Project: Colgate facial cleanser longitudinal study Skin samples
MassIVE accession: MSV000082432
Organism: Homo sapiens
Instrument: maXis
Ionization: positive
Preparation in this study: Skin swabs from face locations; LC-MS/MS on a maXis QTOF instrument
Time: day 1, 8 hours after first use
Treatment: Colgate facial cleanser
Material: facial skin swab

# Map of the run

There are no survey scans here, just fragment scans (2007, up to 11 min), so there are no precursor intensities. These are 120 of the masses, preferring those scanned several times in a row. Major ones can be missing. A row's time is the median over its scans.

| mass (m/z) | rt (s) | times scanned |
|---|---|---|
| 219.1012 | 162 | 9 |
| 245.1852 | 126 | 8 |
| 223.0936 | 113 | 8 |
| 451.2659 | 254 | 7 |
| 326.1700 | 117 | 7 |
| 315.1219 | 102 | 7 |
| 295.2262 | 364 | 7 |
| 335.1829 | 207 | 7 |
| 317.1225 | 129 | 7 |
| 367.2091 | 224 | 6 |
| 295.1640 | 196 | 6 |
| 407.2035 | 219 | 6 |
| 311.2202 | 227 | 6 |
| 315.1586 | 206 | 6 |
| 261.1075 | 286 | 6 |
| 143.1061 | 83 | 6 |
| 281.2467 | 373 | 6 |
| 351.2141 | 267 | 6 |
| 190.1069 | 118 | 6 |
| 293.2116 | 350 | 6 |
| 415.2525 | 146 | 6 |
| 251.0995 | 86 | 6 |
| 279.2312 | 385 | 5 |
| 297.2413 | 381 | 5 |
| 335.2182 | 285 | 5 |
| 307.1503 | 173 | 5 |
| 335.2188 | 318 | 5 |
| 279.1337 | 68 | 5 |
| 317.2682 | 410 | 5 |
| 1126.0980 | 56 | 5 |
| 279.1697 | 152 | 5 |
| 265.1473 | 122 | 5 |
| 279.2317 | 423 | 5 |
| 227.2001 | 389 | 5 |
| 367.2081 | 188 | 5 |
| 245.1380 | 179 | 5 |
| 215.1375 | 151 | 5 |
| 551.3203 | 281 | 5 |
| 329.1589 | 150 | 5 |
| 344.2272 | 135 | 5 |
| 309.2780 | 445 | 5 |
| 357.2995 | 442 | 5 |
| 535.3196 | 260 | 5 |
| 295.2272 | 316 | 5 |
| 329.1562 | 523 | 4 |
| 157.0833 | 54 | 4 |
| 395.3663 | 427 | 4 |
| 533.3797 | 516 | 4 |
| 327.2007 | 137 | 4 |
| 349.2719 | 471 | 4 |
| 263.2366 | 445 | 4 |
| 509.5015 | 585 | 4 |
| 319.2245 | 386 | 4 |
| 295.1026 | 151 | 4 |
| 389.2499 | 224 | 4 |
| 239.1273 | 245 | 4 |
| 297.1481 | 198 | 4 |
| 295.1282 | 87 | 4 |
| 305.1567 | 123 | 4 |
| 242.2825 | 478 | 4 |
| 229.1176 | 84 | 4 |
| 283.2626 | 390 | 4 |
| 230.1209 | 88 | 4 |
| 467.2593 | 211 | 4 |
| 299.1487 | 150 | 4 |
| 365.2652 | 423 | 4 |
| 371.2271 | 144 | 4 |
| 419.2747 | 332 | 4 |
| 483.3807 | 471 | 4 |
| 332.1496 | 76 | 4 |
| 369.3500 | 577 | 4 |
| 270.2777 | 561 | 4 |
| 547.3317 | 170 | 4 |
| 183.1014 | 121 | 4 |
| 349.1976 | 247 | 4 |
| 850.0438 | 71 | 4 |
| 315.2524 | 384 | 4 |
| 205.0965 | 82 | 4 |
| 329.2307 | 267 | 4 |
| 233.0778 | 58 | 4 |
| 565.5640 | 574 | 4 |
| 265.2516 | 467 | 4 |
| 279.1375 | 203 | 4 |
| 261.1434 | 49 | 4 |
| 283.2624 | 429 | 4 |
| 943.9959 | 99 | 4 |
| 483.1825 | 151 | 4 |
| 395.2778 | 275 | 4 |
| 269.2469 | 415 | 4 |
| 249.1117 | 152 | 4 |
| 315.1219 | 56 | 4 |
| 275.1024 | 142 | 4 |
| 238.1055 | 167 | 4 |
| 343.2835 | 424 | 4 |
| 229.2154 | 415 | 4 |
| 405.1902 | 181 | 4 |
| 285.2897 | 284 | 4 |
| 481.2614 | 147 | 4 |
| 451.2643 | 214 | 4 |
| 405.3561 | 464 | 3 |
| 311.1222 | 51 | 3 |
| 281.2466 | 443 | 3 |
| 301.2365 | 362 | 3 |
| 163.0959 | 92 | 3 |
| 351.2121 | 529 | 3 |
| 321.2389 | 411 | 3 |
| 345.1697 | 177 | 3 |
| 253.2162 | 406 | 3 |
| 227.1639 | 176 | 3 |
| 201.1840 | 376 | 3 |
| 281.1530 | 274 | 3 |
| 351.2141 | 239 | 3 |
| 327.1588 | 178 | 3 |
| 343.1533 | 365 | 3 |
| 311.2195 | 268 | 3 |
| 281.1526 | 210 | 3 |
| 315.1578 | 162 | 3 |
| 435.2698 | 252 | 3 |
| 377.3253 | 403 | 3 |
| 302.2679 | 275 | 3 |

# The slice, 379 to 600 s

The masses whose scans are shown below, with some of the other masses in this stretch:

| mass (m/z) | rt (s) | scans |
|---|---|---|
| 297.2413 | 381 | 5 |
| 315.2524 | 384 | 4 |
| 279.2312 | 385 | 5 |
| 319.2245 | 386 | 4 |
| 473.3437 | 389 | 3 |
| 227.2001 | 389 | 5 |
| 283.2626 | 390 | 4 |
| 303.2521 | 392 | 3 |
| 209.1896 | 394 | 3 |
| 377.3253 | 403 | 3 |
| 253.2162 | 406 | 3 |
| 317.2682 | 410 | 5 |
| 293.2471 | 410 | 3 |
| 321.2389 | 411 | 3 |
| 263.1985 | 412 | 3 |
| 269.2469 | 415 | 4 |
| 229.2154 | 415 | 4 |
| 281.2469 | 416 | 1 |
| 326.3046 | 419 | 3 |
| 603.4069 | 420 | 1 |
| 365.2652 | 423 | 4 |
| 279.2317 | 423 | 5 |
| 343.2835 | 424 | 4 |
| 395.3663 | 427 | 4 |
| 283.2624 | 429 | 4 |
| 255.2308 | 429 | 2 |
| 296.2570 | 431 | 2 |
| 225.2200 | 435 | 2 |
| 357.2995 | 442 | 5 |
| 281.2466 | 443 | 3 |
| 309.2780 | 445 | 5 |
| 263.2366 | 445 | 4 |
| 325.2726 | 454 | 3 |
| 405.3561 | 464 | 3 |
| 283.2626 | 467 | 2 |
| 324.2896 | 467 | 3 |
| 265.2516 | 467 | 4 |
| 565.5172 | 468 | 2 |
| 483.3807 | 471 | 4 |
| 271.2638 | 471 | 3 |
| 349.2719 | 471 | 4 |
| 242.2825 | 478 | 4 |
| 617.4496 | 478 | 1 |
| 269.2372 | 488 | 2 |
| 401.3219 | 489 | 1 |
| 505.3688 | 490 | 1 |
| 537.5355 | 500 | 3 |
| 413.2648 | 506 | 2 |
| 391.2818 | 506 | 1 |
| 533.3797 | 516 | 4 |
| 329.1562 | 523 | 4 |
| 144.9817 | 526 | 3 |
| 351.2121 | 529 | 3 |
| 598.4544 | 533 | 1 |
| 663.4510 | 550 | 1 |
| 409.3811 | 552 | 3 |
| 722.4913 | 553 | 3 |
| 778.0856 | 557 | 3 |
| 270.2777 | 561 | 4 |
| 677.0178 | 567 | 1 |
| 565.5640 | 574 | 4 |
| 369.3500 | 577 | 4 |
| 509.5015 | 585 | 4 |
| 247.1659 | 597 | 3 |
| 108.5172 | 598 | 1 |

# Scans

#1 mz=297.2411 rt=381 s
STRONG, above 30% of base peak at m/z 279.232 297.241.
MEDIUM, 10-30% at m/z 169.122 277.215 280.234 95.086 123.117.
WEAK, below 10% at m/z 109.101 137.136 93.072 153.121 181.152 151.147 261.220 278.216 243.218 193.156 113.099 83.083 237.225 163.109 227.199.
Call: The ion is C18H33O3+.
Peak formulas, by exact mass: m/z 95.086 C7H11+; m/z 109.101 C8H13+ loss of C10H20O3; m/z 123.117 C9H15+ loss of C9H18O3; m/z 151.147 C11H19+ loss of C7H14O3; m/z 169.122 C10H17O2+ loss of C8H16O; m/z 227.199 C14H27O2+ loss of C4H6O; m/z 261.220 C18H29O+ loss of 2 H2O; m/z 279.232 C18H31O2+ loss of H2O

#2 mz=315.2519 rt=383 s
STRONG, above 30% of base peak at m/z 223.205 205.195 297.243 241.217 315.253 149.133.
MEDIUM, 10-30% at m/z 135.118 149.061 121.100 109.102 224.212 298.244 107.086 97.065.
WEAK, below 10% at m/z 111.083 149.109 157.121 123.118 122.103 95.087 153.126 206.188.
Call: Ion C18H35O4+, likely [M+H]+ of C18H34O4; structure open. Likely class: Glycerolipids.
Peak formulas, by exact mass: m/z 97.065 C6H9O+; m/z 107.086 C8H11+; m/z 109.102 C8H13+; m/z 121.100 C9H13+; m/z 123.118 C9H15+ loss of C9H20O4; m/z 135.118 C10H15+; m/z 149.133 C11H17+; m/z 153.126 C10H17O+ loss of C8H18O3; m/z 157.121 C9H17O2+ loss of C9H18O2; m/z 205.195 C15H25+; m/z 223.205 C15H27O+ loss of C3H8O3; m/z 241.217 C15H29O2+ loss of C3H6O2; m/z 297.243 C18H33O3+ loss of H2O; m/z 315.253 precursor

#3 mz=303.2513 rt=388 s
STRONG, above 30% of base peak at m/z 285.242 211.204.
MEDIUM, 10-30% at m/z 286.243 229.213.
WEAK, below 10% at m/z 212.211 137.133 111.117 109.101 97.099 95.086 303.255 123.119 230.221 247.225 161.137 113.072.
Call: C17H34O4, seen as [M+H]+: MG 14:0. (monoacylglycerol).
Peak formulas, by exact mass: m/z 95.086 C7H11+; m/z 109.101 C8H13+; m/z 111.117 C8H15+ loss of C9H20O4; m/z 137.133 C10H17+; m/z 211.204 C14H27O+ loss of C3H8O3; m/z 247.225 C14H31O3+ loss of C3H4O; m/z 285.242 C17H33O3+ loss of H2O; m/z 303.255 precursor

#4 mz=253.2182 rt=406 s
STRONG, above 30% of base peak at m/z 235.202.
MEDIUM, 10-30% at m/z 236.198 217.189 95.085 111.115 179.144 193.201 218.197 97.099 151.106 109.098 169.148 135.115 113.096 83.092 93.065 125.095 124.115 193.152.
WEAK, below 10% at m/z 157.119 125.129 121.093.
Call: Unknown.

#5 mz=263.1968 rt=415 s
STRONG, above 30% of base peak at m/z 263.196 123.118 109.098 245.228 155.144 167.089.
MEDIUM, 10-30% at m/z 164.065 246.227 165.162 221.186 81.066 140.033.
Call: Ion C15H28NaO2+, likely [M+Na]+ of C15H28O2; structure open. This scan alone may not settle the call.
Possible structures for C15H28O2 [M+Na]+ (probability): Cyclopentadecanolide, O=C1CCCCCCCCCCCCCCO1, p=0.36; 4-[2-(4-hydroxycyclohexyl)propan-2-yl]cyclohexan-1-ol, CC(C)(C1CCC(O)CC1)C1CCC(O)CC1, p=0.03; 13-propyl-oxacyclotridecan-2-one, CCCC1CCCCCCCCCCC(=O)O1, p=0.03; none of these, p=0.58
Peak formulas, by exact mass: m/z 123.118 C9H15+ loss of C6H13NaO2; m/z 155.144 C10H19O+ loss of C5H9NaO; m/z 221.186 C13H26NaO+ loss of C2H2O; m/z 263.196 precursor

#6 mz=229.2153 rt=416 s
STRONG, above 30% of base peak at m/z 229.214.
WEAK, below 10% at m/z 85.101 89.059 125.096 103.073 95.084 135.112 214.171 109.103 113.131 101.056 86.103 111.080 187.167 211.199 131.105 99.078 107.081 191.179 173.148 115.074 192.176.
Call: The ion is C14H29O2+. May be an in-source fragment.

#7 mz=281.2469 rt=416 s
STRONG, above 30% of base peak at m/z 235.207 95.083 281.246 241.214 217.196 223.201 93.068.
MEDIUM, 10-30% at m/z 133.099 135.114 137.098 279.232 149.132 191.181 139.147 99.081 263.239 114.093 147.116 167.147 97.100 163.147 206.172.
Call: The ion is C18H33O2+. Much of the strong signal is not assigned to this ion.

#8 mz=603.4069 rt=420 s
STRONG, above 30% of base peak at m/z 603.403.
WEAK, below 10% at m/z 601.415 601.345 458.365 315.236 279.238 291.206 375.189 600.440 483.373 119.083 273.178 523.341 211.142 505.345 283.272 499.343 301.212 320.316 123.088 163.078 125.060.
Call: The ion is C30H60NaO10+. Another ion of the same compound would help confirm this.

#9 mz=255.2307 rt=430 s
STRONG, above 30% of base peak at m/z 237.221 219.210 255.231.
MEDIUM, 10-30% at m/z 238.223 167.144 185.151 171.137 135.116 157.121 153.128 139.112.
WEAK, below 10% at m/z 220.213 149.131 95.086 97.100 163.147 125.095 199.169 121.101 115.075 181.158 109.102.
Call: The ion is C16H31O2+.
Peak formulas, by exact mass: m/z 95.086 C7H11+ loss of C9H20O2; m/z 97.100 C7H13+ loss of C9H18O2; m/z 109.102 C8H13+ loss of C8H18O2; m/z 115.075 C6H11O2+ loss of C10H20; m/z 121.101 C9H13+; m/z 125.095 C8H13O+ loss of C8H18O; m/z 135.116 C10H15+; m/z 139.112 C9H15O+ loss of C7H16O; m/z 153.128 C10H17O+ loss of C6H14O; m/z 157.121 C9H17O2+ loss of C7H14; m/z 167.144 C11H19O+ loss of C5H12O; m/z 171.137 C10H19O2+ loss of C6H12; m/z 181.158 C12H21O+ loss of C4H10O; m/z 199.169 C12H23O2+ loss of C4H8; m/z 219.210 C16H27+ loss of 2 H2O; m/z 237.221 C16H29O+ loss of H2O; m/z 255.231 precursor

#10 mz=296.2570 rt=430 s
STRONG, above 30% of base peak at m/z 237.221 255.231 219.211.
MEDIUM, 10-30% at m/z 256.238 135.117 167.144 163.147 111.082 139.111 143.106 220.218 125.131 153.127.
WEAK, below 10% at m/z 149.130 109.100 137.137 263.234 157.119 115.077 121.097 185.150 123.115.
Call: The ion is C18H34NO2+. Another ion of the same compound would help confirm this.
Peak formulas, by exact mass: m/z 109.100 C8H13+ loss of C10H21NO2; m/z 135.117 C10H15+ loss of C8H19NO2; m/z 139.111 C9H15O+ loss of C9H19NO; m/z 143.106 C8H15O2+ loss of C10H19N; m/z 153.127 C10H17O+ loss of C8H17NO; m/z 163.147 C12H19+ loss of C6H15NO2; m/z 167.144 C11H19O+ loss of C7H15NO; m/z 219.211 C16H27+ loss of C2H7NO2; m/z 237.221 C16H29O+ loss of C2H5NO; m/z 255.231 C16H31O2+ loss of C2H3N

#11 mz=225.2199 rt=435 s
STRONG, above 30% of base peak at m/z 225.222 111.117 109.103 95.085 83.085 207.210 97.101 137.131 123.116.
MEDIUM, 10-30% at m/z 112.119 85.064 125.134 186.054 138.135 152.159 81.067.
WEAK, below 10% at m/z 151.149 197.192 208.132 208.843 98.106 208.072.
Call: The ion is C15H29O+.
Peak formulas, by exact mass: m/z 83.085 C6H11+ loss of C9H18O; m/z 85.064 C5H9O+ loss of C10H20; m/z 95.085 C7H11+ loss of C8H18O; m/z 97.101 C7H13+ loss of C8H16O; m/z 111.117 C8H15+ loss of C7H14O; m/z 123.116 C9H15+ loss of C6H14O; m/z 151.149 C11H19+ loss of C4H10O; m/z 207.210 C15H27+ loss of H2O; m/z 225.222 precursor

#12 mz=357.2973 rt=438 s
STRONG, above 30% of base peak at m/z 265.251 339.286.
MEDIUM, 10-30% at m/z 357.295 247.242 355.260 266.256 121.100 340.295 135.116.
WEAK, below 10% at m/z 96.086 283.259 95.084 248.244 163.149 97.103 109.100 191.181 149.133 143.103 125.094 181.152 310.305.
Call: Ion C21H41O4+, likely [M+H]+ of C21H40O4; structure open. Likely class: Glycerolipids.
Peak formulas, by exact mass: m/z 109.100 C8H13+; m/z 121.100 C9H13+; m/z 135.116 C10H15+; m/z 149.133 C11H17+; m/z 163.149 C12H19+; m/z 247.242 C18H31+; m/z 265.251 C18H33O+ loss of C3H8O3

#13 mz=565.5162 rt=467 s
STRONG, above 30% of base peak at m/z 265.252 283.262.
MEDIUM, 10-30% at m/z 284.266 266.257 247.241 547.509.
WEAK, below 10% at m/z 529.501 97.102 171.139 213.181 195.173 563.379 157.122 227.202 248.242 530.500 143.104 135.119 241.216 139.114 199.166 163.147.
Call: The ion is C36H69O4+. Likely class: Fatty Acyls.
Peak formulas, by exact mass: m/z 97.102 C7H13+; m/z 157.122 C9H17O2+; m/z 171.139 C10H19O2+; m/z 195.173 C13H23O+; m/z 247.241 C18H31+; m/z 265.252 C18H33O+; m/z 283.262 C18H35O2+; m/z 529.501 C36H65O2+ loss of 2 H2O; m/z 547.509 C36H67O3+ loss of H2O

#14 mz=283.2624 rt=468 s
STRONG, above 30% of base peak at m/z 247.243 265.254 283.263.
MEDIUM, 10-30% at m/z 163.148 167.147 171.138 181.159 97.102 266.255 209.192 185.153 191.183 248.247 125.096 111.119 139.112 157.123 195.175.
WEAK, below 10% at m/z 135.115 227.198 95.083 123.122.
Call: The ion is C18H35O2+.
Peak formulas, by exact mass: m/z 97.102 C7H13+ loss of C11H22O2; m/z 125.096 C8H13O+ loss of C10H22O; m/z 135.115 C10H15+; m/z 139.112 C9H15O+ loss of C9H20O; m/z 157.123 C9H17O2+ loss of C9H18; m/z 171.138 C10H19O2+ loss of C8H16; m/z 181.159 C12H21O+ loss of C6H14O; m/z 185.153 C11H21O2+ loss of C7H14; m/z 195.175 C13H23O+ loss of C5H12O; m/z 247.243 C18H31+ loss of 2 H2O; m/z 265.254 C18H33O+ loss of H2O; m/z 283.263 precursor

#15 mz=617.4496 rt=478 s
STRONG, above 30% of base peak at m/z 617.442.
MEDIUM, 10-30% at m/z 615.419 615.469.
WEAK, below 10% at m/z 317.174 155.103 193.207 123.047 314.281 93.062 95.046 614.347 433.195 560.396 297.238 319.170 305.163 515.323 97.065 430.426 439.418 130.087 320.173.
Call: Low-mass fragments fit 97.065 C6H9O+.

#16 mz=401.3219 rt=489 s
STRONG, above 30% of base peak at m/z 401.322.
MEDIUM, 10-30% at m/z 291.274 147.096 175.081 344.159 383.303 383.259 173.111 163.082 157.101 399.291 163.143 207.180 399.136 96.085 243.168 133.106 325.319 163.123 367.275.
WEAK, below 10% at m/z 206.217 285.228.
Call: Tentative composition C23H45O5+. This scan alone may not settle the call.

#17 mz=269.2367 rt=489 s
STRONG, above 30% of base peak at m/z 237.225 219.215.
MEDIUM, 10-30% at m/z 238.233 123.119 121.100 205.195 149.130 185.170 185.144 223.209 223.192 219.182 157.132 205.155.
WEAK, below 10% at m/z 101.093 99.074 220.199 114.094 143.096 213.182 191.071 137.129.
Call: No annotation.

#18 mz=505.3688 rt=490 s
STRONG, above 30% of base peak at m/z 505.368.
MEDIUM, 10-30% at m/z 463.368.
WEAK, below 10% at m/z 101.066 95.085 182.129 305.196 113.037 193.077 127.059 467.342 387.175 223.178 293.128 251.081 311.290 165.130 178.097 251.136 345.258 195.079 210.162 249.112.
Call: Low-mass fragments fit 95.085 C7H11+.

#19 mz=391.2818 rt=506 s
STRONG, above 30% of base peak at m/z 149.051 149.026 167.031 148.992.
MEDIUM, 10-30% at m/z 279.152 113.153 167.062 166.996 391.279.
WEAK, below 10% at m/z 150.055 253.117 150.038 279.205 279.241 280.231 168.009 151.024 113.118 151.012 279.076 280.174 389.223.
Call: Tentative composition C24H39O4+. Much of the strong signal is not assigned to this ion.

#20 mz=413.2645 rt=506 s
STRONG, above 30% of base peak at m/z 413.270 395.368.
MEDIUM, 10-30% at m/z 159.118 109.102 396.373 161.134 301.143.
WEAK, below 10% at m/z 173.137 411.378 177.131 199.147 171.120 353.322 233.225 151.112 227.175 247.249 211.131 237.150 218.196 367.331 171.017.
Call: Low-mass fragments fit 159.118 C12H15+, 151.112 C10H15O+, 109.102 C8H13+.

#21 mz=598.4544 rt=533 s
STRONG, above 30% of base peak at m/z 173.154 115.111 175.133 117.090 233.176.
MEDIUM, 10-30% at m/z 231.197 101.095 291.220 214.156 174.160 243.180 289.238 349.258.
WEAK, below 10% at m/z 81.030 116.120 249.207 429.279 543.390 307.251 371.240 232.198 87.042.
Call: Tentative composition C30H64NO10+.
Peak formulas, by exact mass: m/z 101.095 C6H13O+; m/z 115.111 C7H15O+; m/z 117.090 C6H13O2+; m/z 173.154 C10H21O2+; m/z 175.133 C9H19O3+; m/z 233.176 C12H25O4+; m/z 249.207 C13H29O4+; m/z 289.238 C16H33O4+; m/z 349.258 C18H37O6+

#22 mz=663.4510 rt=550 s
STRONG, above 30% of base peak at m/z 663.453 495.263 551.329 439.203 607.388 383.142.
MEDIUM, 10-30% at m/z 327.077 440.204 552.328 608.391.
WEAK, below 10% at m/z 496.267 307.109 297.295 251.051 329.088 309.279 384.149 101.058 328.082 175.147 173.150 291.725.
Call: Level 3: C42H63O4P | [M+H]+ | Tris(2,4-di-tert-butylphenyl)phosphate or isomer | c1(C(C)(C)C)cc(C(C)(C)C)ccc1OP(=O)(Oc1ccc(C(C)(C)C)cc1C(C)(C)C)Oc1ccc(C(C)(C)C)cc1C(C)(C)C. Class: Organic phosphoric acids and derivatives.
Peak formulas, by exact mass: m/z 327.077 C18H16O4P+; m/z 383.142 C22H24O4P+; m/z 439.203 C26H32O4P+; m/z 495.263 C30H40O4P+ loss of C12H24; m/z 551.329 C34H48O4P+ loss of C8H16; m/z 607.388 C38H56O4P+ loss of C4H8; m/z 663.453 precursor

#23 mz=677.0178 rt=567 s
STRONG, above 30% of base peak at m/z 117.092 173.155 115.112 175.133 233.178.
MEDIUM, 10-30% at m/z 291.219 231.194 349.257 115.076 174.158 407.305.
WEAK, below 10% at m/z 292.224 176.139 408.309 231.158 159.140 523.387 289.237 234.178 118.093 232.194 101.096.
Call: Low-mass fragments fit 173.155 C10H21O2+, 115.112 C7H15O+, 115.076 C6H11O2+.

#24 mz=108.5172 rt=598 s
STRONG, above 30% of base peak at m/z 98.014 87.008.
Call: Likely inorganic or metal-containing ion. This scan alone may not settle the call.

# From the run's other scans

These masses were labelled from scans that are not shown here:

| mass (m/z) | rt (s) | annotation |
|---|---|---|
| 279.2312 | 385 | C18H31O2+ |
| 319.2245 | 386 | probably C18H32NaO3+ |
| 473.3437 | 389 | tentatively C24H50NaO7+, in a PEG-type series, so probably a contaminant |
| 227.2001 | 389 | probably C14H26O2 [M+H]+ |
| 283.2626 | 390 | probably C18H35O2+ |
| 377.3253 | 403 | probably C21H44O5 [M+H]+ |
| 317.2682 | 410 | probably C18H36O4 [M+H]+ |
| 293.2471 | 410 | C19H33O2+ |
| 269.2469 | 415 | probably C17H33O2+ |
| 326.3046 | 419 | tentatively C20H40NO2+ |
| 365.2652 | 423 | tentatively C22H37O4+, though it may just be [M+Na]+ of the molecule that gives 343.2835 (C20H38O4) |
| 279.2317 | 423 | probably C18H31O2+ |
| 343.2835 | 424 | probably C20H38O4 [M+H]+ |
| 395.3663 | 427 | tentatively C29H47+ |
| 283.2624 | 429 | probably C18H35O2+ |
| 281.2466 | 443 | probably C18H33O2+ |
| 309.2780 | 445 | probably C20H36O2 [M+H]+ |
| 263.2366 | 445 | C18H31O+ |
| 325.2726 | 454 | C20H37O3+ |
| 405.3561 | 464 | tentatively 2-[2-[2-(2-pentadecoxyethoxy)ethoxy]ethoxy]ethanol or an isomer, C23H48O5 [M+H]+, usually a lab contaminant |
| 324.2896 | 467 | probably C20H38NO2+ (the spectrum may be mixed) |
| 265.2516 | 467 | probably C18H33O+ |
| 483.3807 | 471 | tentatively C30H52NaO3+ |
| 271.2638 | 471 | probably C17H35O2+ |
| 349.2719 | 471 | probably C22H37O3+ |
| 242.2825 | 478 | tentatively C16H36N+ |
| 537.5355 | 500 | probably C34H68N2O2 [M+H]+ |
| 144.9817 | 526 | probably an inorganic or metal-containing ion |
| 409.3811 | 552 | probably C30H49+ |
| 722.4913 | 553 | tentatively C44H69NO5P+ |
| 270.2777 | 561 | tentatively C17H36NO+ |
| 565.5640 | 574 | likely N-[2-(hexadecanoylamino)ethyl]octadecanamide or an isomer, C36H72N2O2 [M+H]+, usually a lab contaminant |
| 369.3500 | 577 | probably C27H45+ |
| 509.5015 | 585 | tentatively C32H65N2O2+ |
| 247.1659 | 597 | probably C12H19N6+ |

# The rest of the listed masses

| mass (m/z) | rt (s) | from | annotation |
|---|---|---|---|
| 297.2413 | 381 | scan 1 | C18H33O3+, in a PEG-type series, so probably a contaminant |
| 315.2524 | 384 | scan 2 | probably C18H34O4 [M+H]+ |
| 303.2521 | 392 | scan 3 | putatively MG 14:0, C17H34O4 [M+H]+ |
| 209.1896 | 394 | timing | probably [M+H-H2O]+ of the molecule that gives 227.2001 (C14H26O2) |
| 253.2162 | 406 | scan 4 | unlabelled |
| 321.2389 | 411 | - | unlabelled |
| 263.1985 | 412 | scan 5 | probably C15H28O2 [M+Na]+ |
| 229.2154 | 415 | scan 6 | probably C14H29O2+ |
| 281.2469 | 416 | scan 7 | probably C18H33O2+ (the spectrum may be mixed) |
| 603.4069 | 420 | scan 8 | probably C30H60NaO10+ |
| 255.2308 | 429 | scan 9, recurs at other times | C16H31O2+ (perhaps background, or a peak's tail) |
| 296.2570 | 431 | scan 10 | probably C18H34NO2+ |
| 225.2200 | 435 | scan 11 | C15H29O+ |
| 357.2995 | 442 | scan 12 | probably C21H40O4 [M+H]+ |
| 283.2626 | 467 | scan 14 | C18H35O2+ |
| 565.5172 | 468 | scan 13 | C36H69O4+ |
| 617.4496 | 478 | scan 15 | unlabelled |
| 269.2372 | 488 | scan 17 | unlabelled |
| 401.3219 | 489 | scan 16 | tentatively C23H45O5+ |
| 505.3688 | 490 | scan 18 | unlabelled |
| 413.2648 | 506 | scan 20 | unlabelled |
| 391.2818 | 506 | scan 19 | tentatively C24H39O4+ (the spectrum may be mixed) |
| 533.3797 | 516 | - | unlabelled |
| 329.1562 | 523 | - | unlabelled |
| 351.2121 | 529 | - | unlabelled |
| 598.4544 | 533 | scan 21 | tentatively C30H64NO10+ |
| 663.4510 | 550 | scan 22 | tentatively Tris(2,4-di-tert-butylphenyl)phosphate or an isomer, C42H63O4P [M+H]+, usually a lab contaminant |
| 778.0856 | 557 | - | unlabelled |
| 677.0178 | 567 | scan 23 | unlabelled |
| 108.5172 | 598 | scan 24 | probably an inorganic or metal-containing ion |

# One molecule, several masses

- At 389 s, 2 masses probably come from one molecule, C14H26O2: 227.2001 [M+H]+ and 209.1896 [M+H-H2O]+.